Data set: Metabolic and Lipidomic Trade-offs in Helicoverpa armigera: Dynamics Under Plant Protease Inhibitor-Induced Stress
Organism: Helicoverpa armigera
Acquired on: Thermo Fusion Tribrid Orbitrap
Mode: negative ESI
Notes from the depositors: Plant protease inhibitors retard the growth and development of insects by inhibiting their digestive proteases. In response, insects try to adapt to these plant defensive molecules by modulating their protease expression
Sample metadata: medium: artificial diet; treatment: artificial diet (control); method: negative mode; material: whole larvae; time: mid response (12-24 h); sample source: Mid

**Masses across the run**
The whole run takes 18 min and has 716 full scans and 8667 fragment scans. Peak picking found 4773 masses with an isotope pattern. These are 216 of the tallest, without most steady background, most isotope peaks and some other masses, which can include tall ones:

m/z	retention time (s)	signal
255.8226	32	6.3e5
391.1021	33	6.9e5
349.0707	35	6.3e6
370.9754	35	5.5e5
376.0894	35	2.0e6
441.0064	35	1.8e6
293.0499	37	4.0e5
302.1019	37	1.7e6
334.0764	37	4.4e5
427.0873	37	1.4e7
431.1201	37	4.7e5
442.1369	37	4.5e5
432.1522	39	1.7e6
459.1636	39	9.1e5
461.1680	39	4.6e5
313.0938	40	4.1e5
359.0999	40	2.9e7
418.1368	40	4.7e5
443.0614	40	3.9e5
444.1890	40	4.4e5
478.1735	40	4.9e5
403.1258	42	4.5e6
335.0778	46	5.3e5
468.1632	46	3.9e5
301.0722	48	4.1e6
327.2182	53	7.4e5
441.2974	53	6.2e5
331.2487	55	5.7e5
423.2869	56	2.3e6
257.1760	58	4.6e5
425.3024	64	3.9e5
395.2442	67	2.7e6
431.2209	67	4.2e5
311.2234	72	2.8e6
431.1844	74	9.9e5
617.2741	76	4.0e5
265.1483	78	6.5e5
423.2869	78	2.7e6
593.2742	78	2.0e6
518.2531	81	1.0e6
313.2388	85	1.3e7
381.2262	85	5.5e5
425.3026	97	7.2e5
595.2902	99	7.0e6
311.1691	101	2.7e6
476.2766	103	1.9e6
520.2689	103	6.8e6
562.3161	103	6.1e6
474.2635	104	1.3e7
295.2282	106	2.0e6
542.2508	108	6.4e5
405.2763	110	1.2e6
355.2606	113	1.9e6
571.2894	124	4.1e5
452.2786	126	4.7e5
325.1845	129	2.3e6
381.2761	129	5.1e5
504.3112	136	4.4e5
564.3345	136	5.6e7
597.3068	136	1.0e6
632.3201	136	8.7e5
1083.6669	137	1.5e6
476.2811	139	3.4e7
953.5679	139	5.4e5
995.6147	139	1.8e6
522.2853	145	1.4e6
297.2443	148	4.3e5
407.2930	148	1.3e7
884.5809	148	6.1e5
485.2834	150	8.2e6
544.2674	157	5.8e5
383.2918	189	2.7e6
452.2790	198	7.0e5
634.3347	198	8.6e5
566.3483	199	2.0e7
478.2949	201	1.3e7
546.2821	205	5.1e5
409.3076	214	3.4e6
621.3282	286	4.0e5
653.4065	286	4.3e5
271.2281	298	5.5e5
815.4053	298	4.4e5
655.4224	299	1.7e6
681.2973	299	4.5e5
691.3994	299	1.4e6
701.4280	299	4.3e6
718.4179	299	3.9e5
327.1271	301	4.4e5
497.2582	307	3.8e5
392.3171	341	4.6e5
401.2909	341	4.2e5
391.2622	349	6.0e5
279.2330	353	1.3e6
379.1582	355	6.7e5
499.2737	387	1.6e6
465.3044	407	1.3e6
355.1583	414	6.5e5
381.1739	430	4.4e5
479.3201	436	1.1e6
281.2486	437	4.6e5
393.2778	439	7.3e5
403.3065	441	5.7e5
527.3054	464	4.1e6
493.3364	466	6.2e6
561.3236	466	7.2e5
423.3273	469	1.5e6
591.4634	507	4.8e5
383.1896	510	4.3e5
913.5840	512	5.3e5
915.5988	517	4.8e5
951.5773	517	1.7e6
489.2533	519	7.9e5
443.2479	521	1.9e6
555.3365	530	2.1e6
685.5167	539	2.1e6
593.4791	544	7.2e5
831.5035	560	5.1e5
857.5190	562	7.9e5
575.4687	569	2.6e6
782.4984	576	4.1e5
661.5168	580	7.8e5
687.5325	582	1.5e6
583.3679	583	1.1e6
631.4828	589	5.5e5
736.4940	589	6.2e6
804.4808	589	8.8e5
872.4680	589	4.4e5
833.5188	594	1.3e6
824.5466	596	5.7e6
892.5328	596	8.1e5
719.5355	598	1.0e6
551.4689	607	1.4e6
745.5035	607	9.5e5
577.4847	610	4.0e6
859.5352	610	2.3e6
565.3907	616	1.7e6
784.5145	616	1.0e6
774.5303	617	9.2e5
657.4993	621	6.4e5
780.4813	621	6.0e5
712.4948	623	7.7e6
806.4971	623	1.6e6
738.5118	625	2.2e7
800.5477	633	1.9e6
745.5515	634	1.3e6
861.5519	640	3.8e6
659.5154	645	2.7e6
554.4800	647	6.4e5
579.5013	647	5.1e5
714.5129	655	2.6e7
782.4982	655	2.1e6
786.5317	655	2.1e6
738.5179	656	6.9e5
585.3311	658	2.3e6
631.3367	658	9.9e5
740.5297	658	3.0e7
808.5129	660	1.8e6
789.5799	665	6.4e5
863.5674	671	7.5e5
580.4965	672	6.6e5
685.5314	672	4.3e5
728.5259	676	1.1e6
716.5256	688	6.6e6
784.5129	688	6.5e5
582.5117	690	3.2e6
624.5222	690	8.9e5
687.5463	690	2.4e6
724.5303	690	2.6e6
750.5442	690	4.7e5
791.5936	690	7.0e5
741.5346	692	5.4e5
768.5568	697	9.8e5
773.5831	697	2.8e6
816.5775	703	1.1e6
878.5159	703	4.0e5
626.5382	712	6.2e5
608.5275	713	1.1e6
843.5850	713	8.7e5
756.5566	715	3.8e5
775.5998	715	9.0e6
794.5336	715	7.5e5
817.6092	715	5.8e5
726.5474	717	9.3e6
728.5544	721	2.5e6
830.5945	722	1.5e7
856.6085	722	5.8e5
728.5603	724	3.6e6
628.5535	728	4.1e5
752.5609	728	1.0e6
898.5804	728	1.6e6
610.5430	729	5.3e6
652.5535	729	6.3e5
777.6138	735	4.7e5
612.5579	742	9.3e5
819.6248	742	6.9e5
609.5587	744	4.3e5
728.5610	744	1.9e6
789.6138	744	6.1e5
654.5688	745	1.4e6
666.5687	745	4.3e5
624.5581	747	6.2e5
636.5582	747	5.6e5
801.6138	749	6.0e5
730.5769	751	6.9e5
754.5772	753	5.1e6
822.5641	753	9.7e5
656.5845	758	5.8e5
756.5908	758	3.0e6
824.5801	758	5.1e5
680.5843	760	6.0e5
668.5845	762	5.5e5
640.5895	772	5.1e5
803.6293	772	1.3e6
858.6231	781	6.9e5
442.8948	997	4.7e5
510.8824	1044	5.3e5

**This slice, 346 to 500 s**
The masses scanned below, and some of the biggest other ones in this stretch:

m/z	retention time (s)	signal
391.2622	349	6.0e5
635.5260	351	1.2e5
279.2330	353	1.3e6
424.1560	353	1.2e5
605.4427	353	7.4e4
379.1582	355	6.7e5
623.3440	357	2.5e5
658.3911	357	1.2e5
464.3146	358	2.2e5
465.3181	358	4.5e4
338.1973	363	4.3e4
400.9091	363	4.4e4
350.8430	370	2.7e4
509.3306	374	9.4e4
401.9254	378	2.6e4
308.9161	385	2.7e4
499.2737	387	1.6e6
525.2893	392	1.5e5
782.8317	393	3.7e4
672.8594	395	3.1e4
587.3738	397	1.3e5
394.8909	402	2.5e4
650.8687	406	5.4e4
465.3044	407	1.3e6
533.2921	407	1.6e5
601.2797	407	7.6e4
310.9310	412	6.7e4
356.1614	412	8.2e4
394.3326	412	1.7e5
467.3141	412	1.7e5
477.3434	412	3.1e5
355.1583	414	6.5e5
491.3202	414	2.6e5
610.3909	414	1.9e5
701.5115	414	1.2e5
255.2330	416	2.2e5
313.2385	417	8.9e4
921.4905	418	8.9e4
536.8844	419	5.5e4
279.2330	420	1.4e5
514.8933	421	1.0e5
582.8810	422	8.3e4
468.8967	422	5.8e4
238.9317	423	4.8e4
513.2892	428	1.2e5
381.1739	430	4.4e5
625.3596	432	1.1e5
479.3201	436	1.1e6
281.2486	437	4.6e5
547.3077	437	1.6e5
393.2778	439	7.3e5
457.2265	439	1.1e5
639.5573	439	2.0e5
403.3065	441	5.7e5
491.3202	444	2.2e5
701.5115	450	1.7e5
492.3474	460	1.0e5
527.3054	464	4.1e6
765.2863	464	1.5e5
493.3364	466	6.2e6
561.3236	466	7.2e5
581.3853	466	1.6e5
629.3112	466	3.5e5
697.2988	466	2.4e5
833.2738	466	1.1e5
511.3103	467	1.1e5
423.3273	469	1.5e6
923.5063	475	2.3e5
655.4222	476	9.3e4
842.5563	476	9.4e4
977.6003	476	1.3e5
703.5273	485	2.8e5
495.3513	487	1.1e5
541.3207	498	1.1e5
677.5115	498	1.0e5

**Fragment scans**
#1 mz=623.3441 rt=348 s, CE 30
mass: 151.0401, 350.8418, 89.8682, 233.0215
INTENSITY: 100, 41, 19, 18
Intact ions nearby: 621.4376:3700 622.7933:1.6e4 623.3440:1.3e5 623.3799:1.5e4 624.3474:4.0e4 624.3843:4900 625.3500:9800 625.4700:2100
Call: Best ion formula, uncertain: C33H51O11-. A better scan would help confirm this.
Peak assignments:
- 151.0401 = C8H7O3-

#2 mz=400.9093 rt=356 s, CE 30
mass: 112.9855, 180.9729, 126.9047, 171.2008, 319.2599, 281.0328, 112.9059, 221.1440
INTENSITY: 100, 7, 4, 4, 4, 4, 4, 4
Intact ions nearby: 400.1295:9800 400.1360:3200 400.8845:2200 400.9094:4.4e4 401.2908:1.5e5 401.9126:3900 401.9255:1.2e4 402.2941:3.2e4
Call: Reads as inorganic or metal-containing ion. The spectrum may be mixed.

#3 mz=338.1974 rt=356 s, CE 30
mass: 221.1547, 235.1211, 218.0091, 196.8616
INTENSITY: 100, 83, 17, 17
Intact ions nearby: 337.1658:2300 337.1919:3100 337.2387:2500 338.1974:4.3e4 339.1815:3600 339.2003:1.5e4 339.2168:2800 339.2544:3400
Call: Best ion formula, uncertain: C18H28NO5-. A better scan would help confirm this.
Peak assignments:
- 221.1547 = C14H21O2- (loss of C4H7NO3)
- 235.1211 = C13H17NO3-•

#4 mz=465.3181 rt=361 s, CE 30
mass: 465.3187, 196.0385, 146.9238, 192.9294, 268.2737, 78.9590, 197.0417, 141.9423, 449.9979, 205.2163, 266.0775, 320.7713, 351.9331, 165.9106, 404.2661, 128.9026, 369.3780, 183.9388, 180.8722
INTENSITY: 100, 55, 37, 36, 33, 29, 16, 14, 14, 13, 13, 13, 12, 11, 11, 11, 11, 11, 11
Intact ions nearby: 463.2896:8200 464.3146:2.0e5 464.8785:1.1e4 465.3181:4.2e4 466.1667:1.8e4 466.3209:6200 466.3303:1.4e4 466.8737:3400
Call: Composition C23H47NO6P-; not identified further. The selected precursor is its M+1 isotope peak.

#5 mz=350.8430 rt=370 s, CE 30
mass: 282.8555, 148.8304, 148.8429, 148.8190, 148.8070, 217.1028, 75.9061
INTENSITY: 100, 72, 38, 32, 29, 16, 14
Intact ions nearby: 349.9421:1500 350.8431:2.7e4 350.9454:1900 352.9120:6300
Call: Reads as inorganic or metal-containing ion.

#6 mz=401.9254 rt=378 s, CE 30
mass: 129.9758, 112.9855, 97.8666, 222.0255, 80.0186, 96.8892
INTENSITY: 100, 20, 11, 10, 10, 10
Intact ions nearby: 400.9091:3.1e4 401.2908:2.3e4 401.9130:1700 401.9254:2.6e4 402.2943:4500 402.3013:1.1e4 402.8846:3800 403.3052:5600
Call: Reads as inorganic or metal-containing ion.

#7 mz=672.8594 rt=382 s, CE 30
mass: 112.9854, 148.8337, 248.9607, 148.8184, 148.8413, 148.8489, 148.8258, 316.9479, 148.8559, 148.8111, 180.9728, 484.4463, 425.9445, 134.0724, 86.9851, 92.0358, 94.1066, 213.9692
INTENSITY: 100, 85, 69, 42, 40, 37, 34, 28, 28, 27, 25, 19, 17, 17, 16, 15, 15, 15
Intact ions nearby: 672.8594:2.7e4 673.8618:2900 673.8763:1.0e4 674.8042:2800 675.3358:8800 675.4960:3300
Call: Reads as inorganic or metal-containing ion.

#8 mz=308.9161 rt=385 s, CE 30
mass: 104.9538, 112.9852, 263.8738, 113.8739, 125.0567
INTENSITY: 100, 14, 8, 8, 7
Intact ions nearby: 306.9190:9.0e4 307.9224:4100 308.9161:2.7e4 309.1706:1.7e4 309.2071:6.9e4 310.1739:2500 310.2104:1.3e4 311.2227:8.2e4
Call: Reads as inorganic or metal-containing ion. The spectrum may be mixed.

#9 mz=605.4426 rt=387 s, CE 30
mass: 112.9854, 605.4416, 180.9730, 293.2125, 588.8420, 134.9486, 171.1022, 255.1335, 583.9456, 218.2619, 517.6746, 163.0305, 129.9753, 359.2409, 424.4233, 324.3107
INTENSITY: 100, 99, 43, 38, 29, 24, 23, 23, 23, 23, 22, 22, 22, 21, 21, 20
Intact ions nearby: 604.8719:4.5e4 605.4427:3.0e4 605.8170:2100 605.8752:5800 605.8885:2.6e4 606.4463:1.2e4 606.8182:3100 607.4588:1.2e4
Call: Best ion formula, uncertain: C36H61O7-. A better scan would help confirm this. Much of the strong signal is not assigned to this ion. The spectrum may be mixed.

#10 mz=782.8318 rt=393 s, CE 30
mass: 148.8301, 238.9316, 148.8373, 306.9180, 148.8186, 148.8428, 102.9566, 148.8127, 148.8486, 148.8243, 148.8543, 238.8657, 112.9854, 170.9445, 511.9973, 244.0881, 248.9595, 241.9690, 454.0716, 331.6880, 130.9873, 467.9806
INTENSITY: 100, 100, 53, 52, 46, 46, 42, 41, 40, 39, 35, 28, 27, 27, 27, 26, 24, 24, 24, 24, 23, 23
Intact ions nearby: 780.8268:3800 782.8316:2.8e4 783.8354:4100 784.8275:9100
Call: Probably not a sample metabolite as such: salt cluster ion, C11H11O22ClNa11-.

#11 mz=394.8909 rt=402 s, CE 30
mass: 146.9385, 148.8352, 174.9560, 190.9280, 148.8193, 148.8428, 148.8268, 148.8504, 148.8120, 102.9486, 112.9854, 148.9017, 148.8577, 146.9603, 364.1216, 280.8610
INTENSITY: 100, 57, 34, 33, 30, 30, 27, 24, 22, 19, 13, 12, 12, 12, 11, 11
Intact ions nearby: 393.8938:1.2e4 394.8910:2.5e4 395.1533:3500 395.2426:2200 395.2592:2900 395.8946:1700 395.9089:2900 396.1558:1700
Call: Reads as inorganic or metal-containing ion.

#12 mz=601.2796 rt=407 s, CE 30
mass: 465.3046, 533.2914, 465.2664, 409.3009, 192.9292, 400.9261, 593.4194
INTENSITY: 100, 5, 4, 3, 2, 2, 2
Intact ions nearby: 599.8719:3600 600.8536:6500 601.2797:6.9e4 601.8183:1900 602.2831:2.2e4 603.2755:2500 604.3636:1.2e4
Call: Tentative formulas, best first: C28H45N2O10S-, score 0.15.

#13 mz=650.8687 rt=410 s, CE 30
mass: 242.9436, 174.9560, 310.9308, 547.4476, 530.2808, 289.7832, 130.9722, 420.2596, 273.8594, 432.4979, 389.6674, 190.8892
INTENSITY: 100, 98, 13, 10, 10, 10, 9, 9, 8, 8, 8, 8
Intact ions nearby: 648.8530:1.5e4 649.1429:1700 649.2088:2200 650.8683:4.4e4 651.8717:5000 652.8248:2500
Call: Reads as inorganic or metal-containing ion. A better scan would help confirm this.

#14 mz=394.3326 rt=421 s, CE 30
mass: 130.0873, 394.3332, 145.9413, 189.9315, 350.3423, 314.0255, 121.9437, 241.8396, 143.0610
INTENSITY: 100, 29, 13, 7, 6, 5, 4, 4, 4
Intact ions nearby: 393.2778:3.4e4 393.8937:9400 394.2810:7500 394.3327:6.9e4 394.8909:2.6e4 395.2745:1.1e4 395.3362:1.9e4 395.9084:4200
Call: C24H44NO3-; most likely C24H45NO3 as [M-H]-. No structure assigned. A better scan would help confirm this.
Peak assignments:
- 130.0873 = C6H12NO2-
- 350.3423 = C23H44NO- (loss of CO2)
- 394.3332 = C24H44NO3- precursor

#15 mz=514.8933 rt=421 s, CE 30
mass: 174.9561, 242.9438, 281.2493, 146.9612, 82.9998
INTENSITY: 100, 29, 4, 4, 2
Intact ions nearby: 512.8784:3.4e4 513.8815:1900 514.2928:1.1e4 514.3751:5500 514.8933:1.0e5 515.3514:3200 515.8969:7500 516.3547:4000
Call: Reads as inorganic or metal-containing ion. A better scan would help confirm this.

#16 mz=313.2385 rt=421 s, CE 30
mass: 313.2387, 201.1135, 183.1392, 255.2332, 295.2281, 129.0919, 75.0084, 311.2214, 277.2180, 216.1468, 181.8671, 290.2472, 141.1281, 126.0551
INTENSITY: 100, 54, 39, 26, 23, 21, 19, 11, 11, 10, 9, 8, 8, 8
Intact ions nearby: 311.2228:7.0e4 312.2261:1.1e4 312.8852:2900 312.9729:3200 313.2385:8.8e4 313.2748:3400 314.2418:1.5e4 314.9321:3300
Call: Probably FA 18:1;O2, C18H34O4, as [M-H]-.
Peak assignments:
- 75.0084 = C2H3O3-
- 129.0919 = C7H13O2- (loss of C11H20O2)
- 141.1281 = C9H17O- (loss of C9H16O3)
- 183.1392 = C11H19O2- (loss of C7H14O2)
- 201.1135 = C10H17O4- (loss of C8H16)
- 255.2332 = C16H31O2- (loss of C2H2O2)
- 277.2180 = C18H29O2- (loss of 2 H2O)
- 295.2281 = C18H31O3- (loss of H2O)
- 313.2387 = C18H33O4- precursor

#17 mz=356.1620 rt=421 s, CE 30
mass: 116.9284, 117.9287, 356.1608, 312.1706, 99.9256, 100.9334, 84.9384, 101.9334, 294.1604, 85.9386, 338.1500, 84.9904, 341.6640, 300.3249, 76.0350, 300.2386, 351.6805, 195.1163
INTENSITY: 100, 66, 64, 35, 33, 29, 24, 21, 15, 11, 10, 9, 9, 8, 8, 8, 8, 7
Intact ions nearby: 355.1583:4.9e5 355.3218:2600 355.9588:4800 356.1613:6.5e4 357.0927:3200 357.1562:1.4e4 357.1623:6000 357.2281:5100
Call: Neutral losses: H2O to 338.1500, CO2 to 312.1706.

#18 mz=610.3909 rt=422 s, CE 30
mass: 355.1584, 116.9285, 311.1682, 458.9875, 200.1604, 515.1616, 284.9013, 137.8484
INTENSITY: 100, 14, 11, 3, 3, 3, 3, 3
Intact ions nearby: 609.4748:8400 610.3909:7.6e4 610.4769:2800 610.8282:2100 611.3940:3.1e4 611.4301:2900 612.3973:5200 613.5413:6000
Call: Tentative formulas, best first: C40H52NO4-, score 0.51. If right, neutral C40H53NO4, [M-H]-.

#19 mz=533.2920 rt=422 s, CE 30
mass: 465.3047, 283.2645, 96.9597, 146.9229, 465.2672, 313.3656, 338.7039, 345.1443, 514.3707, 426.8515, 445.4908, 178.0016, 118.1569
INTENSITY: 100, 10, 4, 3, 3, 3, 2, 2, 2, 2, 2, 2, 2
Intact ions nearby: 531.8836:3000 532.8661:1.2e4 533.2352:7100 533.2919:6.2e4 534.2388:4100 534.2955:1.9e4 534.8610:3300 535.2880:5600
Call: Tentative formulas, best first: C30H45O6S-, score 0.09.

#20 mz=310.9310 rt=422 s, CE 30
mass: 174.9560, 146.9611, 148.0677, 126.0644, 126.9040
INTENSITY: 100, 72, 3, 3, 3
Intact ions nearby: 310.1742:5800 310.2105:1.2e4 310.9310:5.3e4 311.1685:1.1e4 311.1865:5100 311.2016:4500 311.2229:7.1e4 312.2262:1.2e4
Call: Reads as inorganic or metal-containing ion. A better scan would help confirm this. The spectrum may be mixed.

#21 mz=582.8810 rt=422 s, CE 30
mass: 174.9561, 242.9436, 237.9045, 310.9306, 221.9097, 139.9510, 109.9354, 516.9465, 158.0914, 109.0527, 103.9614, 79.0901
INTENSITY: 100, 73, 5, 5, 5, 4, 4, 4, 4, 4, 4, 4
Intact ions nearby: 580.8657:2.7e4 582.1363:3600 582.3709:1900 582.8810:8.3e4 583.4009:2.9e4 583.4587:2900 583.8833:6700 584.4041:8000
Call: Reads as inorganic or metal-containing ion.

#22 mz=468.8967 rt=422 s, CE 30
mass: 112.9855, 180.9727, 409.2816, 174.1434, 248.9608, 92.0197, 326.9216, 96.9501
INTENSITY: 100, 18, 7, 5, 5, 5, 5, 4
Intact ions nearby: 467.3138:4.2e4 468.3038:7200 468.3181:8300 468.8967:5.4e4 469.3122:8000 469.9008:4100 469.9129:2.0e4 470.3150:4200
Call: Probably not a sample metabolite as such: salt cluster ion, C7H3O10F6Na3K-.

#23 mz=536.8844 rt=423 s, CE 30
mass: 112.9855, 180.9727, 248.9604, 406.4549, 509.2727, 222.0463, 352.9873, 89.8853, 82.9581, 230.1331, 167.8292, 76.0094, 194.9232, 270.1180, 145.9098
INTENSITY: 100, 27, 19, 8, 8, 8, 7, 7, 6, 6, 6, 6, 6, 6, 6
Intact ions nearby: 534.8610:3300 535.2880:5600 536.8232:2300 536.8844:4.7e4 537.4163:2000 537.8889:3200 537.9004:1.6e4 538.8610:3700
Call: Reads as inorganic or metal-containing ion.

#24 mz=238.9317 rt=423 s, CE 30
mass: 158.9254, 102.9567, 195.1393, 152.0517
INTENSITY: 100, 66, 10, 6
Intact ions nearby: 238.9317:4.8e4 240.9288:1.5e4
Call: Reads as inorganic or metal-containing ion. A better scan would help confirm this.

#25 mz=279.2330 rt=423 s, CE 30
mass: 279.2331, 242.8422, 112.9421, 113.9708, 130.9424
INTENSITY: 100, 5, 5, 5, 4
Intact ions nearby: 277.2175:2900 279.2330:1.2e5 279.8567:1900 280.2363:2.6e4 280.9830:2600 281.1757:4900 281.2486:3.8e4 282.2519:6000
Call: Best ion formula, uncertain: C18H31O2-. Possibly formed in the source.

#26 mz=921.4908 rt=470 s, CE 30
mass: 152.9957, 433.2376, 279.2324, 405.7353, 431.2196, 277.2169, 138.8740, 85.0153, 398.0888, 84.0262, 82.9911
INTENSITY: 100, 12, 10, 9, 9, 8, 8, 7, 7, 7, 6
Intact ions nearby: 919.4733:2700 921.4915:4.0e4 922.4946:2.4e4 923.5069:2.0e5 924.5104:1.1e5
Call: Tentatively CCC=CC=CC=CCCCCCCCCCC(=O)OCC(O)COP(=O)(O)OCC(O)COP(=O)(O)OCC(O)COC(=O)CCCCCCCCC=CC=CCCCCC or a related isomer (C45H80O15P2, [M-H]-).
Structure candidates for C45H80O15P2 [M-H]-, most likely first:
- CCC=CC=CC=CCCCCCCCCCC(=O)OCC(O)COP(=O)(O)OCC(O)COP(=O)(O)OCC(O)COC(=O)CCCCCCCCC=CC=CCCCCC, p=0.42
- other, p=0.58
Peak assignments:
- 82.9911 = H4O3P-
- 152.9957 = C3H6O5P-
- 277.2169 = C18H29O2-
- 279.2324 = C18H31O2-
- 431.2196 = C21H36O7P-

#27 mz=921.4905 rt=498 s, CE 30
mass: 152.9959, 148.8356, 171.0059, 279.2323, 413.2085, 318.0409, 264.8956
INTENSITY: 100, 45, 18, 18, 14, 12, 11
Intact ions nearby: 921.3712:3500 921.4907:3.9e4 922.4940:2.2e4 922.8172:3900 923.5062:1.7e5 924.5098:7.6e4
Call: Best ion formula, uncertain: C45H79O15P2-.

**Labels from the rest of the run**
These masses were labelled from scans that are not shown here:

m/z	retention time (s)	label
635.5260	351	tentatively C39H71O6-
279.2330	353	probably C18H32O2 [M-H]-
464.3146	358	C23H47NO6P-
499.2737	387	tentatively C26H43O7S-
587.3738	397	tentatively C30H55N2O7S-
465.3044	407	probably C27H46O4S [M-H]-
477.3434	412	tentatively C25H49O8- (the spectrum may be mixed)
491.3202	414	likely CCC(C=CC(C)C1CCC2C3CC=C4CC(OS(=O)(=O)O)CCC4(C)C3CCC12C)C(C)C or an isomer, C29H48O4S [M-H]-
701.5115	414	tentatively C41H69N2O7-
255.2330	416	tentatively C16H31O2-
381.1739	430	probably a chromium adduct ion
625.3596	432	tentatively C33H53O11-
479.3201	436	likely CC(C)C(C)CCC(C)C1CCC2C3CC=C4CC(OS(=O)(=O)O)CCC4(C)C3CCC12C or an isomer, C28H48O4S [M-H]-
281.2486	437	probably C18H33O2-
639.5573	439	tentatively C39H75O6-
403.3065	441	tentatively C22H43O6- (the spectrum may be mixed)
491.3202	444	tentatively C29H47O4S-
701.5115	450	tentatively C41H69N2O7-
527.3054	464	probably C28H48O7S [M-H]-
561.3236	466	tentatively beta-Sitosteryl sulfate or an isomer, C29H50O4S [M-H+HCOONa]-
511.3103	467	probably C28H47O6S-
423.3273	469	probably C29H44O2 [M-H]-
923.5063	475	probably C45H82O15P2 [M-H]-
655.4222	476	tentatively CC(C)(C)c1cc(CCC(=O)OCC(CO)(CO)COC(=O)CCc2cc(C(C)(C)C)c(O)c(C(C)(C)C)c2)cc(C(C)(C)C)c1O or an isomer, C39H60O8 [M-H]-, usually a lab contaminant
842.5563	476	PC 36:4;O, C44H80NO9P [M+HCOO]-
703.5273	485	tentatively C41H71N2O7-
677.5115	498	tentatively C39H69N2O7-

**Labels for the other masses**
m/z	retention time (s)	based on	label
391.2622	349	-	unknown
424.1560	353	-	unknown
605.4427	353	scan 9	tentatively C36H61O7- (the spectrum may be mixed)
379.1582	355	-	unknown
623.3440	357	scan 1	tentatively C33H51O11-
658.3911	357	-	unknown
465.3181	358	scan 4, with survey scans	probably an isotope peak of 464.3146
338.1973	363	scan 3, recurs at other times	tentatively C18H28NO5- (perhaps background, or a peak's tail)
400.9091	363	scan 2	probably an inorganic or metal-containing ion
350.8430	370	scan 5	probably an inorganic or metal-containing ion
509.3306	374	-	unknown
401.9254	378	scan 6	probably an inorganic or metal-containing ion
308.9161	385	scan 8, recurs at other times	probably an inorganic or metal-containing ion (perhaps background, or a peak's tail)
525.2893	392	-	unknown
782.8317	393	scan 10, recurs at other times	probably a salt cluster ion (perhaps background, or a peak's tail)
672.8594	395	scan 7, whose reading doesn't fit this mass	unknown
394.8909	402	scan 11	probably an inorganic or metal-containing ion
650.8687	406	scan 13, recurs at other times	probably an inorganic or metal-containing ion (perhaps background, or a peak's tail)
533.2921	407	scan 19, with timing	probably [M-H+HCOONa]- of the molecule that gives 465.3044 (C27H46O4S)
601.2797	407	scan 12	unknown
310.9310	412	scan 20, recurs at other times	probably an inorganic or metal-containing ion (perhaps background, or a peak's tail)
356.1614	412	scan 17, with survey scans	probably an isotope peak of 355.1583
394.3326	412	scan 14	probably C24H45NO3 [M-H]-
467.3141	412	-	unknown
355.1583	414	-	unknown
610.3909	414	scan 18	unknown
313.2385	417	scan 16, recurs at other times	likely FA 18:1;O2, C18H34O4 [M-H]- (perhaps background, or a peak's tail)
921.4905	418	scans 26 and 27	tentatively CCC=CC=CC=CCCCCCCCCCC(=O)OCC(O)COP(=O)(O)OCC(O)COP(=O)(O)OCC(O)COC(=O)CCCCCCCCC=CC=CCCCCC or an isomer, C45H80O15P2 [M-H]-
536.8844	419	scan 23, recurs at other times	probably an inorganic or metal-containing ion (perhaps background, or a peak's tail)
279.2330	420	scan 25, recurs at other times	tentatively C18H31O2- (perhaps background, or a peak's tail)
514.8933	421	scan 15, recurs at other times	probably an inorganic or metal-containing ion (perhaps background, or a peak's tail)
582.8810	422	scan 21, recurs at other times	probably an inorganic or metal-containing ion (perhaps background, or a peak's tail)
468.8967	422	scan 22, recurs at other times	probably a salt cluster ion (perhaps background, or a peak's tail)
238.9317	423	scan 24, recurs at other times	probably an inorganic or metal-containing ion (perhaps background, or a peak's tail)
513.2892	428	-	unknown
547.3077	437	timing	probably [M-H+HCOONa]- of the molecule that gives 479.3201 (C28H48O4S)
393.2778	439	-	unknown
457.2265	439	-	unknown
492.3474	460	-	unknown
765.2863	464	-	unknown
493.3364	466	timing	probably [M-H]- of the molecule that gives 561.3236 (tentatively beta-Sitosteryl sulfate or an isomer)
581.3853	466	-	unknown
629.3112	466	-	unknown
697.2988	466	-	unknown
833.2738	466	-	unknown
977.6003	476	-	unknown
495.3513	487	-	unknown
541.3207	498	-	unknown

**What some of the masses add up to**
- At 407 s, 2 masses probably come from one molecule, C27H46O4S: 465.3044 [M-H]- and 533.2921 [M-H+HCOONa]-.
- At 436 s, 2 masses probably come from one molecule, likely CC(C)C(C)CCC(C)C1CCC2C3CC=C4CC(OS(=O)(=O)O)CCC4(C)C3CCC12C or an isomer (C28H48O4S): 479.3201 [M-H]- and 547.3077 [M-H+HCOONa]-.
- At 466 s, 2 masses probably come from one molecule, tentatively beta-Sitosteryl sulfate or an isomer (C29H50O4S): 561.3236 [M-H+HCOONa]- and 493.3364 [M-H]-.